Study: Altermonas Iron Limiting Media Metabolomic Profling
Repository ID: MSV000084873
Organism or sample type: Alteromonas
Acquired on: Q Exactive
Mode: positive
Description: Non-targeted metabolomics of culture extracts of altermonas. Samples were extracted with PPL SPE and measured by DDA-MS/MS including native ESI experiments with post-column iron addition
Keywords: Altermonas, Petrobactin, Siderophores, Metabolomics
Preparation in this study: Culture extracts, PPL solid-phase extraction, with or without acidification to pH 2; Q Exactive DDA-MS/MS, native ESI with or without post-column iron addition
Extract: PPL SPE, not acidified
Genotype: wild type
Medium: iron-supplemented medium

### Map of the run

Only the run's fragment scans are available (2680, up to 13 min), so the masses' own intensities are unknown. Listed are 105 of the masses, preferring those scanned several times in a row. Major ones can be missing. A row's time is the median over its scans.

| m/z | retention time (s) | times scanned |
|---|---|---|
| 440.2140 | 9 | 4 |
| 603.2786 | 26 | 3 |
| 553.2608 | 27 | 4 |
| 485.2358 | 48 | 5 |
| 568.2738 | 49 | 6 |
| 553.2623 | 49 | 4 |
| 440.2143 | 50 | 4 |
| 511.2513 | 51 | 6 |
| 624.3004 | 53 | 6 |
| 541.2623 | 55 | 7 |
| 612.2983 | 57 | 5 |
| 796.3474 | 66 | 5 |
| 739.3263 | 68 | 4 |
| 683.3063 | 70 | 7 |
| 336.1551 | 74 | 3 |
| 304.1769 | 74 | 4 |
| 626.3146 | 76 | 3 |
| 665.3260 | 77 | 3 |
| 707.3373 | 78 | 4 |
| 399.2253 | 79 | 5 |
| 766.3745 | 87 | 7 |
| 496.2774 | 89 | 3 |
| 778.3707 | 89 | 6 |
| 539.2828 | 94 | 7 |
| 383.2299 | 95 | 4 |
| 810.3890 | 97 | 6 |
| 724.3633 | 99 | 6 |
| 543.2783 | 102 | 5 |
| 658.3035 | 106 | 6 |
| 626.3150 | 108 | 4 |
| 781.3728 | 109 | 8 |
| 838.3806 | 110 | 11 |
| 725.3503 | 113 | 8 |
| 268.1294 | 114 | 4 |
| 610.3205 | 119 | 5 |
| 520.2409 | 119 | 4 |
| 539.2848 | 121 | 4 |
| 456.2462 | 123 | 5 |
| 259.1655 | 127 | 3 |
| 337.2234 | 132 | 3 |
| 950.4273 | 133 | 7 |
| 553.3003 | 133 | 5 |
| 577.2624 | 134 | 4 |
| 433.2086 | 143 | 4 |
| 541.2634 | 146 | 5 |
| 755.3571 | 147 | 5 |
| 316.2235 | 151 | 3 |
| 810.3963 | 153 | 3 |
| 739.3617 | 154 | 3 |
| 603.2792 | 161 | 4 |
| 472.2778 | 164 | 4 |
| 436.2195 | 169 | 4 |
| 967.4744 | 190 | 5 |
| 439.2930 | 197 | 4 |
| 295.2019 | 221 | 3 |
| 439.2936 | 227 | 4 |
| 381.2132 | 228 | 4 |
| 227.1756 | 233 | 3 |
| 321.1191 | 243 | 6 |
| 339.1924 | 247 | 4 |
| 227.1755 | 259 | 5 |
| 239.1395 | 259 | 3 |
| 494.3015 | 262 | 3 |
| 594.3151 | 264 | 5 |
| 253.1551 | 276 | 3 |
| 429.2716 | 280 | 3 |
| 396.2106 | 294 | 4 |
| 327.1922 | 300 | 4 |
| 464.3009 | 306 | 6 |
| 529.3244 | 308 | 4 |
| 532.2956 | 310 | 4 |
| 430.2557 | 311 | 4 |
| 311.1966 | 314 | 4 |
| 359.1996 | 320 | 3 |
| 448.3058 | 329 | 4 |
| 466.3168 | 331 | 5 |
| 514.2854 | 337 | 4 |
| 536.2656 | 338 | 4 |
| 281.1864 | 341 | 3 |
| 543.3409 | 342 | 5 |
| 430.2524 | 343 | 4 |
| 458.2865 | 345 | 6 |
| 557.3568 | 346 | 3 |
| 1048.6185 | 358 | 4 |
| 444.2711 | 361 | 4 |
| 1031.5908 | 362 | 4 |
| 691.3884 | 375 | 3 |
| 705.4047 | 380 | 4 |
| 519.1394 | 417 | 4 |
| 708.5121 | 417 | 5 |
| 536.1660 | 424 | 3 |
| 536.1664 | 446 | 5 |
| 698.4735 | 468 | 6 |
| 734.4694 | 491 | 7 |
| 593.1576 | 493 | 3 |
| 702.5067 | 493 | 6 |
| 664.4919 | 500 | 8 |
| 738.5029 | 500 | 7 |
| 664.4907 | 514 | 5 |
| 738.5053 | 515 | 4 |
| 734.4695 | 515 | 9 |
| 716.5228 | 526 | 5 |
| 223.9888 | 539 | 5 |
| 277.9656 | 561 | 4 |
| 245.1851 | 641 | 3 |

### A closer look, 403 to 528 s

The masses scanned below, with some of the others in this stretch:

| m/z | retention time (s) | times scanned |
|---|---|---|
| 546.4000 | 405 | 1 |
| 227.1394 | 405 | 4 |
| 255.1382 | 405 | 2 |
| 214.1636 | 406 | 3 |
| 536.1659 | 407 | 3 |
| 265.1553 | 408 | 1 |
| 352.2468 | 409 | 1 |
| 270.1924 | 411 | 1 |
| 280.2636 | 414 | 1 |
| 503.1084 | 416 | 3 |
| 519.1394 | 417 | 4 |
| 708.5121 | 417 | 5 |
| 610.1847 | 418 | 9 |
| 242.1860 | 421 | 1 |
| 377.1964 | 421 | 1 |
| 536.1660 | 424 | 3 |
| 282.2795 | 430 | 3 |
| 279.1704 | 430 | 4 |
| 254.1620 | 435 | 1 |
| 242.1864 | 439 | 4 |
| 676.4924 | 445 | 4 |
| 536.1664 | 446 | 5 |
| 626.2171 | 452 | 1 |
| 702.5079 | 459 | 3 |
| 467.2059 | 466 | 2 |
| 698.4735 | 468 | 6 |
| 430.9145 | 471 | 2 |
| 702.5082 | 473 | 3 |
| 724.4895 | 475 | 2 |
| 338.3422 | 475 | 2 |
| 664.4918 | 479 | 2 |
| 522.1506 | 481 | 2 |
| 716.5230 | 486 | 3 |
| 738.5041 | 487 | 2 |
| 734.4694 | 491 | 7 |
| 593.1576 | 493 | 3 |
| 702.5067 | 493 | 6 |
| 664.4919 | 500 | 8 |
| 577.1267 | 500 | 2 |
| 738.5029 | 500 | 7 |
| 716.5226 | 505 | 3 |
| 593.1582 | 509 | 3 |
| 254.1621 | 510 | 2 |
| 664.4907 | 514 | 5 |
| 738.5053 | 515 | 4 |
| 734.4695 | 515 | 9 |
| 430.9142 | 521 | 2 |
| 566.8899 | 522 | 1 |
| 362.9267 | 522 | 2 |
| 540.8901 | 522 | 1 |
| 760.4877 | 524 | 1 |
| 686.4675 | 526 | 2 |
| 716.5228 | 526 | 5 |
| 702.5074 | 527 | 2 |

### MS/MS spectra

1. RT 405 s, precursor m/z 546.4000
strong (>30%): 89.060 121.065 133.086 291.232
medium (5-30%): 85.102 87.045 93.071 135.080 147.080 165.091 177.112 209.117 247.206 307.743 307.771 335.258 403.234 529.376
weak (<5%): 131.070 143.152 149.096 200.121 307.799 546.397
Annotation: [M+NH4]+ of C29H52O8; a weak lead is CCCCCCCCCc1ccc(OCCOCCOCCOCCOCCOCCOCCO)cc1 or something close to it. (p = 0.52).
Peak formulas, by exact mass:
546.397 = C29H56NO8+ precursor
529.376 = C29H53O8+ (NH3 lost)
403.234 = C20H35O8+
291.232 = C19H31O2+
247.206 = C17H27O+
209.117 = C12H17O3+
165.091 = C10H13O2+
147.080 = C10H11O+
135.080 = C9H11O+
131.070 = C6H11O3+
121.065 = C8H9O+
93.071 = C7H9+
87.045 = C4H7O2+
85.102 = C6H13+
Ranked candidates for C29H52O8 [M+NH4]+:
CCCCCCCCCc1ccc(OCCOCCOCCOCCOCCOCCOCCO)cc1: 0.22
CCCCCCC(C)(C)c1ccc(OCCOCCOCCOCCOCCOCCOCCO)cc1: 0.18
not listed: 0.60

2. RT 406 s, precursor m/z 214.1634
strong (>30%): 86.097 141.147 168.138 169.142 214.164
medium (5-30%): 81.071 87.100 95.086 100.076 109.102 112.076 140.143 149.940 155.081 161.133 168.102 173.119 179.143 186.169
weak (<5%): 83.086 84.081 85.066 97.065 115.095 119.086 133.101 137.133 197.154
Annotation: Precursor loses CO to 186.169, CH3NO to 169.142. Fragments with one fitting formula: 140.143 C9H18N+, 137.133 C10H17+, 109.102 C8H13+, 95.086 C7H11+, 86.097 C5H12N+, 84.081 C5H10N+, 81.071 C6H9+. Commonly read as 86.097 (leucine or isoleucine immonium), though other structures fit. Formula: undetermined. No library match.

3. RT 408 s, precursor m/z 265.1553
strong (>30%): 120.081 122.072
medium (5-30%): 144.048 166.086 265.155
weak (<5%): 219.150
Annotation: [M+H]+ of C14H20N2O3; probably Phenylalanylvaline, CC(C)C(NC(=O)C(N)Cc1ccccc1)C(=O)O or a near isomer. (p = 0.87).
Peak formulas, by exact mass:
265.155 = C14H21N2O3+ precursor
166.086 = C9H12NO2+ (C5H9NO lost)
120.081 = C8H10N+

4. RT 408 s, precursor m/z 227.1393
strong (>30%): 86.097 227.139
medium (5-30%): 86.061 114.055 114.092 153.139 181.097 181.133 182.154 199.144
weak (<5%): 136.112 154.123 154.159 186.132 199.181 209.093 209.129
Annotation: C11H19N2O3+; most likely C11H18N2O3 as [M+H]+. No structure assigned. (p = 0.95). Class: Carboxylic acids and derivatives.
Peak formulas, by exact mass:
227.139 = C11H19N2O3+ precursor
209.129 = C11H17N2O2+ (H2O lost)
199.144 = C10H19N2O2+ (CO lost)
181.133 = C10H17N2O+ (CH2O2 lost)
181.097 = C9H13N2O2+ (C2H6O lost)
153.139 = C9H17N2+ (C2H2O3 lost)
136.112 = C9H14N+ (C2H5NO3 lost)
114.092 = C6H12NO+
114.055 = C5H8NO2+
86.097 = C5H12N+
86.061 = C4H8NO+
Ranked candidates for C11H18N2O3 [M+H]+:
CC(C)CC1NC(=O)C2C(O)CCN2C1=O: 0.27
cyclo(L-Leu-L-4-Hyp), CC(C)CC1NC(=O)C2CC(O)CN2C1=O: 0.12
cyclo(2-Hydroxy-Pro-Leu), CC(C)CC1NC(=O)C2(O)CCCN2C1=O: 0.09
CCC(C)C1NC(=O)C2C(O)CCN2C1=O: 0.06
CC(C)CC1N=C(O)C2CCC(O)N2C1=O: 0.06
not listed: 0.40

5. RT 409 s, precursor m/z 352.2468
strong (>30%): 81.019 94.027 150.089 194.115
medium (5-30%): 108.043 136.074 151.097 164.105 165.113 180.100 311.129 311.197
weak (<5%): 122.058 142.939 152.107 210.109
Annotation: C18H35NNaO4+; most likely C18H35NO4 as [M+Na]+. No structure assigned. (p = 0.77).
Peak formulas, by exact mass:
194.115 = C9H17NNaO2+
180.100 = C8H15NNaO2+
165.113 = C7H17O4+
164.105 = C8H15NNaO+
152.107 = C9H14NO+
151.097 = C6H15O4+
150.089 = C7H13NNaO+
136.074 = C6H11NNaO+
122.058 = C5H9NNaO+
108.043 = C4H7NNaO+
94.027 = C3H5NNaO+
Ranked candidates for C18H35NO4 [M+Na]+:
CCCCCCCCC1OOC(CCCCCCCC(N)=O)O1 (in silico): 0.19
not listed: 0.81

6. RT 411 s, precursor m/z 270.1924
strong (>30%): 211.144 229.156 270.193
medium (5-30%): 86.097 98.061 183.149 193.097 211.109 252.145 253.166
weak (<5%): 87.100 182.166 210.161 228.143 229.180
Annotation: Best ion formula, uncertain: C12H24N5O2+. (p = 0.61).
Peak formulas, by exact mass:
270.193 = C12H24N5O2+ precursor
253.166 = C12H21N4O2+ (NH3 lost)
211.144 = C11H19N2O2+ (CH5N3 lost)
210.161 = C11H20N3O+ (CH4N2O lost)
183.149 = C10H19N2O+ (C2H5N3O lost)
98.061 = C5H8NO+
86.097 = C5H12N+
Ranked candidates for C12H23N5O2 [M+H]+:
cyclo(L-Leu-Arg), CC(C)CC1NC(=O)C(CCCNC(=N)N)NC1=O: 0.27
CCC(C)C1NC(=O)C(CCCNC(=N)N)NC1=O (in silico): 0.03
not listed: 0.70

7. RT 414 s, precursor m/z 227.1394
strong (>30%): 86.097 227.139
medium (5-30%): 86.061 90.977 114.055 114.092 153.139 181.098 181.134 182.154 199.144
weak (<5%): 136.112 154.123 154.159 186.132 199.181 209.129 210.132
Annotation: C11H19N2O3+; most likely C11H18N2O3 as [M+H]+. No structure assigned. (p = 0.95).
Peak formulas, by exact mass:
227.139 = C11H19N2O3+ precursor
209.129 = C11H17N2O2+ (H2O lost)
199.144 = C10H19N2O2+ (CO lost)
181.134 = C10H17N2O+ (CH2O2 lost)
181.098 = C9H13N2O2+ (C2H6O lost)
153.139 = C9H17N2+ (C2H2O3 lost)
114.092 = C6H12NO+
114.055 = C5H8NO2+
86.097 = C5H12N+
86.061 = C4H8NO+
Ranked candidates for C11H18N2O3 [M+H]+:
CC(C)CC1NC(=O)C2C(O)CCN2C1=O: 0.27
cyclo(L-Leu-L-4-Hyp), CC(C)CC1NC(=O)C2CC(O)CN2C1=O: 0.12
cyclo(2-Hydroxy-Pro-Leu), CC(C)CC1NC(=O)C2(O)CCCN2C1=O: 0.09
CCC(C)C1NC(=O)C2C(O)CCN2C1=O: 0.06
CC(C)CC1N=C(O)C2CCC(O)N2C1=O: 0.06
not listed: 0.40

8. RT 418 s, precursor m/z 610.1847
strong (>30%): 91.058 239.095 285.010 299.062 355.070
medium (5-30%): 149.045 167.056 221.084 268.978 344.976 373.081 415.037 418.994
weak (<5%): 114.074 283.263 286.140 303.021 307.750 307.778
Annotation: Reads as siloxane background ion. (p = 0.95)

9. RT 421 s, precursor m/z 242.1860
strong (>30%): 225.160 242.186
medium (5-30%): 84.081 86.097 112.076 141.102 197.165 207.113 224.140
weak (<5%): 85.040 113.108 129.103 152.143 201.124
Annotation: C12H24N3O2+; most likely C12H23N3O2 as [M+H]+. No structure assigned. (p = 0.73).
Peak formulas, by exact mass:
242.186 = C12H24N3O2+ precursor
225.160 = C12H21N2O2+ (NH3 lost)
197.165 = C11H21N2O+ (CH3NO lost)
141.102 = C7H13N2O+
129.103 = C6H13N2O+
112.076 = C6H10NO+
86.097 = C5H12N+
84.081 = C5H10N+
Ranked candidates for C12H23N3O2 [M+H]+:
3-(4-aminobutyl)-6-(2-methylpropyl)piperazine-2,5-dione, CC(C)CC1NC(=O)C(CCCCN)NC1=O: 0.23
3-(4-aminobutyl)-6-[(2S)-butan-2-yl]piperazine-2,5-dione, CCC(C)C1NC(=O)C(CCCCN)NC1=O (in silico): 0.10
not listed: 0.67

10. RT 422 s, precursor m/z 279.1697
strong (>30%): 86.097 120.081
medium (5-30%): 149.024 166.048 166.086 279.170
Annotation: Ion formula C15H23N2O3+; adduct and structure open. (p = 1.00). Class: Carboxylic acids and derivatives. May be an in-source fragment.
Peak formulas, by exact mass:
279.170 = C15H23N2O3+ precursor
166.086 = C9H12NO2+
149.024 = C8H5O3+
120.081 = C8H10N+
86.097 = C5H12N+

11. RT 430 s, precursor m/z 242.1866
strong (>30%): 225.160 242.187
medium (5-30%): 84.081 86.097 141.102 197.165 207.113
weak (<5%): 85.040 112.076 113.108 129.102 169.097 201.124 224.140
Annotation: C12H24N3O2+; most likely C12H23N3O2 as [M+H]+. No structure assigned. (p = 0.73).
Peak formulas, by exact mass:
242.187 = C12H24N3O2+ precursor
225.160 = C12H21N2O2+ (NH3 lost)
197.165 = C11H21N2O+ (CH3NO lost)
141.102 = C7H13N2O+
113.108 = C6H13N2+
112.076 = C6H10NO+
86.097 = C5H12N+
85.040 = C3H5N2O+
84.081 = C5H10N+
Ranked candidates for C12H23N3O2 [M+H]+:
3-(4-aminobutyl)-6-(2-methylpropyl)piperazine-2,5-dione, CC(C)CC1NC(=O)C(CCCCN)NC1=O: 0.23
3-(4-aminobutyl)-6-[(2S)-butan-2-yl]piperazine-2,5-dione, CCC(C)C1NC(=O)C(CCCCN)NC1=O (in silico): 0.10
not listed: 0.67

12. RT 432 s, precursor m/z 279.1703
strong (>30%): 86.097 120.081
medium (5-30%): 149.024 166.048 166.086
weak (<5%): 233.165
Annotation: Ion formula C15H23N2O3+; adduct and structure open. (p = 1.00). Class: Carboxylic acids and derivatives. May be an in-source fragment.
Peak formulas, by exact mass:
166.086 = C9H12NO2+
149.024 = C8H5O3+
120.081 = C8H10N+
86.097 = C5H12N+

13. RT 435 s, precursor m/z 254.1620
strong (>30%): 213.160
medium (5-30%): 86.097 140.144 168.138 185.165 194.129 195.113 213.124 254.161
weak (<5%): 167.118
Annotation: Best ion formula, uncertain: C11H20N5O2+.

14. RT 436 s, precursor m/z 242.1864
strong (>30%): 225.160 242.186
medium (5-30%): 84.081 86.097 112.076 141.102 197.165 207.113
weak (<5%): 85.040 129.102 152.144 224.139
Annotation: C12H24N3O2+; most likely C12H23N3O2 as [M+H]+. No structure assigned. (p = 0.73).
Peak formulas, by exact mass:
242.186 = C12H24N3O2+ precursor
225.160 = C12H21N2O2+ (NH3 lost)
197.165 = C11H21N2O+ (CH3NO lost)
152.144 = C10H18N+ (C2H6N2O2 lost)
141.102 = C7H13N2O+
112.076 = C6H10NO+
86.097 = C5H12N+
84.081 = C5H10N+
Ranked candidates for C12H23N3O2 [M+H]+:
3-(4-aminobutyl)-6-(2-methylpropyl)piperazine-2,5-dione, CC(C)CC1NC(=O)C(CCCCN)NC1=O: 0.23
3-(4-aminobutyl)-6-[(2S)-butan-2-yl]piperazine-2,5-dione, CCC(C)C1NC(=O)C(CCCCN)NC1=O (in silico): 0.10
not listed: 0.67

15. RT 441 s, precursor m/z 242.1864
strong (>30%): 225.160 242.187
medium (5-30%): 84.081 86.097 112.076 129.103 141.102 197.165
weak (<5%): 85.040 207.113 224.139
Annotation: C12H24N3O2+; most likely C12H23N3O2 as [M+H]+. No structure assigned. (p = 0.73).
Peak formulas, by exact mass:
242.187 = C12H24N3O2+ precursor
225.160 = C12H21N2O2+ (NH3 lost)
197.165 = C11H21N2O+ (CH3NO lost)
141.102 = C7H13N2O+
129.103 = C6H13N2O+
112.076 = C6H10NO+
86.097 = C5H12N+
84.081 = C5H10N+
Ranked candidates for C12H23N3O2 [M+H]+:
3-(4-aminobutyl)-6-(2-methylpropyl)piperazine-2,5-dione, CC(C)CC1NC(=O)C(CCCCN)NC1=O: 0.23
3-(4-aminobutyl)-6-[(2S)-butan-2-yl]piperazine-2,5-dione, CCC(C)C1NC(=O)C(CCCCN)NC1=O (in silico): 0.10
not listed: 0.67

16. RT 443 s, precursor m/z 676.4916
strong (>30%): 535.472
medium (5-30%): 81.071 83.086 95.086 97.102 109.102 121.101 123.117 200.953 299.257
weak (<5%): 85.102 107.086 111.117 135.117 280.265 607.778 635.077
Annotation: Lipid: PE 31:1 (C36H70NO8P, [M+H]+).
Peak formulas, by exact mass:
535.472 = C34H63O4+
299.257 = C18H35O3+
135.117 = C10H15+
123.117 = C9H15+
121.101 = C9H13+
109.102 = C8H13+
107.086 = C8H11+
97.102 = C7H13+
95.086 = C7H11+
85.102 = C6H13+
83.086 = C6H11+
81.071 = C6H9+

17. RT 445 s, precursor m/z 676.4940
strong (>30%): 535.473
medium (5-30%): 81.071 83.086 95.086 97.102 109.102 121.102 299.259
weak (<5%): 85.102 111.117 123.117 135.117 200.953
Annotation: PE 31:1, C36H70NO8P, [M+H]+; phosphatidylethanolamine by its class-specific fragments.
Peak formulas, by exact mass:
535.473 = C34H63O4+
299.259 = C18H35O3+
135.117 = C10H15+
121.102 = C9H13+
111.117 = C8H15+
109.102 = C8H13+
97.102 = C7H13+
95.086 = C7H11+
85.102 = C6H13+
83.086 = C6H11+
81.071 = C6H9+

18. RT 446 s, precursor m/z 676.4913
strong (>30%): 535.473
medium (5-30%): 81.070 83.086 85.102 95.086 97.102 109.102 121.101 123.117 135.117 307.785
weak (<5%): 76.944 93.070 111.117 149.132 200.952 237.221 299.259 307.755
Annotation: Fragments are those of a phosphatidylethanolamine. Mass fits PE 31:1, C36H70NO8P, as [M+H]+.
Peak formulas, by exact mass:
535.473 = C34H63O4+
299.259 = C18H35O3+
135.117 = C10H15+
123.117 = C9H15+
121.101 = C9H13+
111.117 = C8H15+
109.102 = C8H13+
97.102 = C7H13+
95.086 = C7H11+
93.070 = C7H9+
85.102 = C6H13+
83.086 = C6H11+
81.070 = C6H9+

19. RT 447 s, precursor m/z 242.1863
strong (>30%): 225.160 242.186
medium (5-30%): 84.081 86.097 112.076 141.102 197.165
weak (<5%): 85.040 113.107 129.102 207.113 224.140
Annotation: C12H24N3O2+; most likely C12H23N3O2 as [M+H]+. No structure assigned. (p = 0.73).
Peak formulas, by exact mass:
242.186 = C12H24N3O2+ precursor
225.160 = C12H21N2O2+ (NH3 lost)
197.165 = C11H21N2O+ (CH3NO lost)
141.102 = C7H13N2O+
112.076 = C6H10NO+
86.097 = C5H12N+
85.040 = C3H5N2O+
84.081 = C5H10N+
Ranked candidates for C12H23N3O2 [M+H]+:
3-(4-aminobutyl)-6-(2-methylpropyl)piperazine-2,5-dione, CC(C)CC1NC(=O)C(CCCCN)NC1=O: 0.23
3-(4-aminobutyl)-6-[(2S)-butan-2-yl]piperazine-2,5-dione, CCC(C)C1NC(=O)C(CCCCN)NC1=O (in silico): 0.10
not listed: 0.67

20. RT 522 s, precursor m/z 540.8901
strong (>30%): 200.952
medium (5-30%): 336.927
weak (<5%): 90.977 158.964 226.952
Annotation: Reads as inorganic or metal-containing ion. (p = 0.80)

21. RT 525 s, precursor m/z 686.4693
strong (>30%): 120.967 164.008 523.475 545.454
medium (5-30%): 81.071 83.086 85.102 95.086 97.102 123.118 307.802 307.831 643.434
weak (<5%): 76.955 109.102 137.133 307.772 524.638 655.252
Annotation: Fragments with one fitting formula: 123.118 C9H15+, 97.102 C7H13+, 95.086 C7H11+, 85.102 C6H13+, 83.086 C6H11+. Formula: undetermined. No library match.

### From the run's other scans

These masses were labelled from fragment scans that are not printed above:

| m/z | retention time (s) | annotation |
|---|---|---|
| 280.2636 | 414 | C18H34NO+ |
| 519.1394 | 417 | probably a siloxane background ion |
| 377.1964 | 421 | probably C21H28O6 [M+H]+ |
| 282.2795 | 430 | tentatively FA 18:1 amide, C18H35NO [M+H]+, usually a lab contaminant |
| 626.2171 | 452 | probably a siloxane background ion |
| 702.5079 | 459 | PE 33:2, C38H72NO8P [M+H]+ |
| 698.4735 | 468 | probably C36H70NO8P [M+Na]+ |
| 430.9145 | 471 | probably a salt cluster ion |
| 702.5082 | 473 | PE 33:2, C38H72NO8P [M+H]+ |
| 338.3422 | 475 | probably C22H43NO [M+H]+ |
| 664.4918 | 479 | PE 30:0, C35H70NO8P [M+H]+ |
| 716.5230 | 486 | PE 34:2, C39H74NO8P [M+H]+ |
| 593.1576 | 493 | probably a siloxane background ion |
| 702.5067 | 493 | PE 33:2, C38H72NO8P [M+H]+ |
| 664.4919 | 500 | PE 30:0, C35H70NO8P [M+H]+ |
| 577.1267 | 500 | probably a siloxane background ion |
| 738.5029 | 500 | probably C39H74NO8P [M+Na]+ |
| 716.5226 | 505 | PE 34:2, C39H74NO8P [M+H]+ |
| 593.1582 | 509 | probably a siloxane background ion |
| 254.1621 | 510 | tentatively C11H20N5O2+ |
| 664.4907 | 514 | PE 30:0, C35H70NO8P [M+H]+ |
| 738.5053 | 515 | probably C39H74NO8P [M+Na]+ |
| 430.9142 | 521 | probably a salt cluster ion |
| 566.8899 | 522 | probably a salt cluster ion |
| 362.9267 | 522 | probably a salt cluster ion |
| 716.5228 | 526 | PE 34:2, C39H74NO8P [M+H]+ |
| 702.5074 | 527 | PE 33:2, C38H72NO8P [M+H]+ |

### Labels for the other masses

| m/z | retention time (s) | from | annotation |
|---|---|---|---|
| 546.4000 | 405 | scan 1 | tentatively CCCCCCCCCc1ccc(OCCOCCOCCOCCOCCOCCOCCO)cc1 or an isomer, C29H52O8 [M+NH4]+, usually a lab contaminant |
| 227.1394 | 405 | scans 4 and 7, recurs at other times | probably C11H18N2O3 [M+H]+ (perhaps background, or a peak's tail) |
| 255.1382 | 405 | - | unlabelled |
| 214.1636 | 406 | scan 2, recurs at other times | unlabelled (perhaps background, or a peak's tail) |
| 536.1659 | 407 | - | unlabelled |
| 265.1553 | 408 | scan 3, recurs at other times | likely Phenylalanylvaline or an isomer, C14H20N2O3 [M+H]+ (perhaps background, or a peak's tail) |
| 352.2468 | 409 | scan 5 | probably C18H35NO4 [M+Na]+ |
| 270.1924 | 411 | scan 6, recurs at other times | tentatively C12H24N5O2+ (perhaps background, or a peak's tail) |
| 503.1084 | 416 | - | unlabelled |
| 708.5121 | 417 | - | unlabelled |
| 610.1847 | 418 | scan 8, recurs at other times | probably a siloxane background ion (perhaps background, or a peak's tail) |
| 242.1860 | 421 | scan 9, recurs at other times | probably C12H23N3O2 [M+H]+ (perhaps background, or a peak's tail) |
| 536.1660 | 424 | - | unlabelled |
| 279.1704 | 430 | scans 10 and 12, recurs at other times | C15H23N2O3+ (perhaps background, or a peak's tail) |
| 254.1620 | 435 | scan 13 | tentatively C11H20N5O2+ |
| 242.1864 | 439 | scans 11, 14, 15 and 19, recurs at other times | probably C12H23N3O2 [M+H]+ (perhaps background, or a peak's tail) |
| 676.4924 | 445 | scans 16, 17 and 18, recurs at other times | PE 31:1, C36H70NO8P [M+H]+ (perhaps background, or a peak's tail) |
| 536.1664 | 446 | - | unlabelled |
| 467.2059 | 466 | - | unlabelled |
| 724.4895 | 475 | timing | probably [M+Na]+ of the molecule that gives 702.5082 (PE 33:2) |
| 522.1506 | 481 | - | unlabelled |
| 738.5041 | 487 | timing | probably [M+Na]+ of the molecule that gives 716.5230 (PE 34:2) |
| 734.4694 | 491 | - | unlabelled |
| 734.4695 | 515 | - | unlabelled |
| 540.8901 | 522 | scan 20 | probably an inorganic or metal-containing ion |
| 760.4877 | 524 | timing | probably [M+2Na-H]+ of the molecule that gives 716.5228 (PE 34:2) |
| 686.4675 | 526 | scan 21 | unlabelled |

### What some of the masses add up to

- At 473 s, 2 masses probably come from one molecule, PE 33:2 (C38H72NO8P): 702.5082 [M+H]+ and 724.4895 [M+Na]+.
- At 486 s, 2 masses probably come from one molecule, PE 34:2 (C39H74NO8P): 716.5230 [M+H]+ and 738.5041 [M+Na]+.
- At 526 s, 2 masses probably come from one molecule, PE 34:2 (C39H74NO8P): 716.5228 [M+H]+ and 760.4877 [M+2Na-H]+.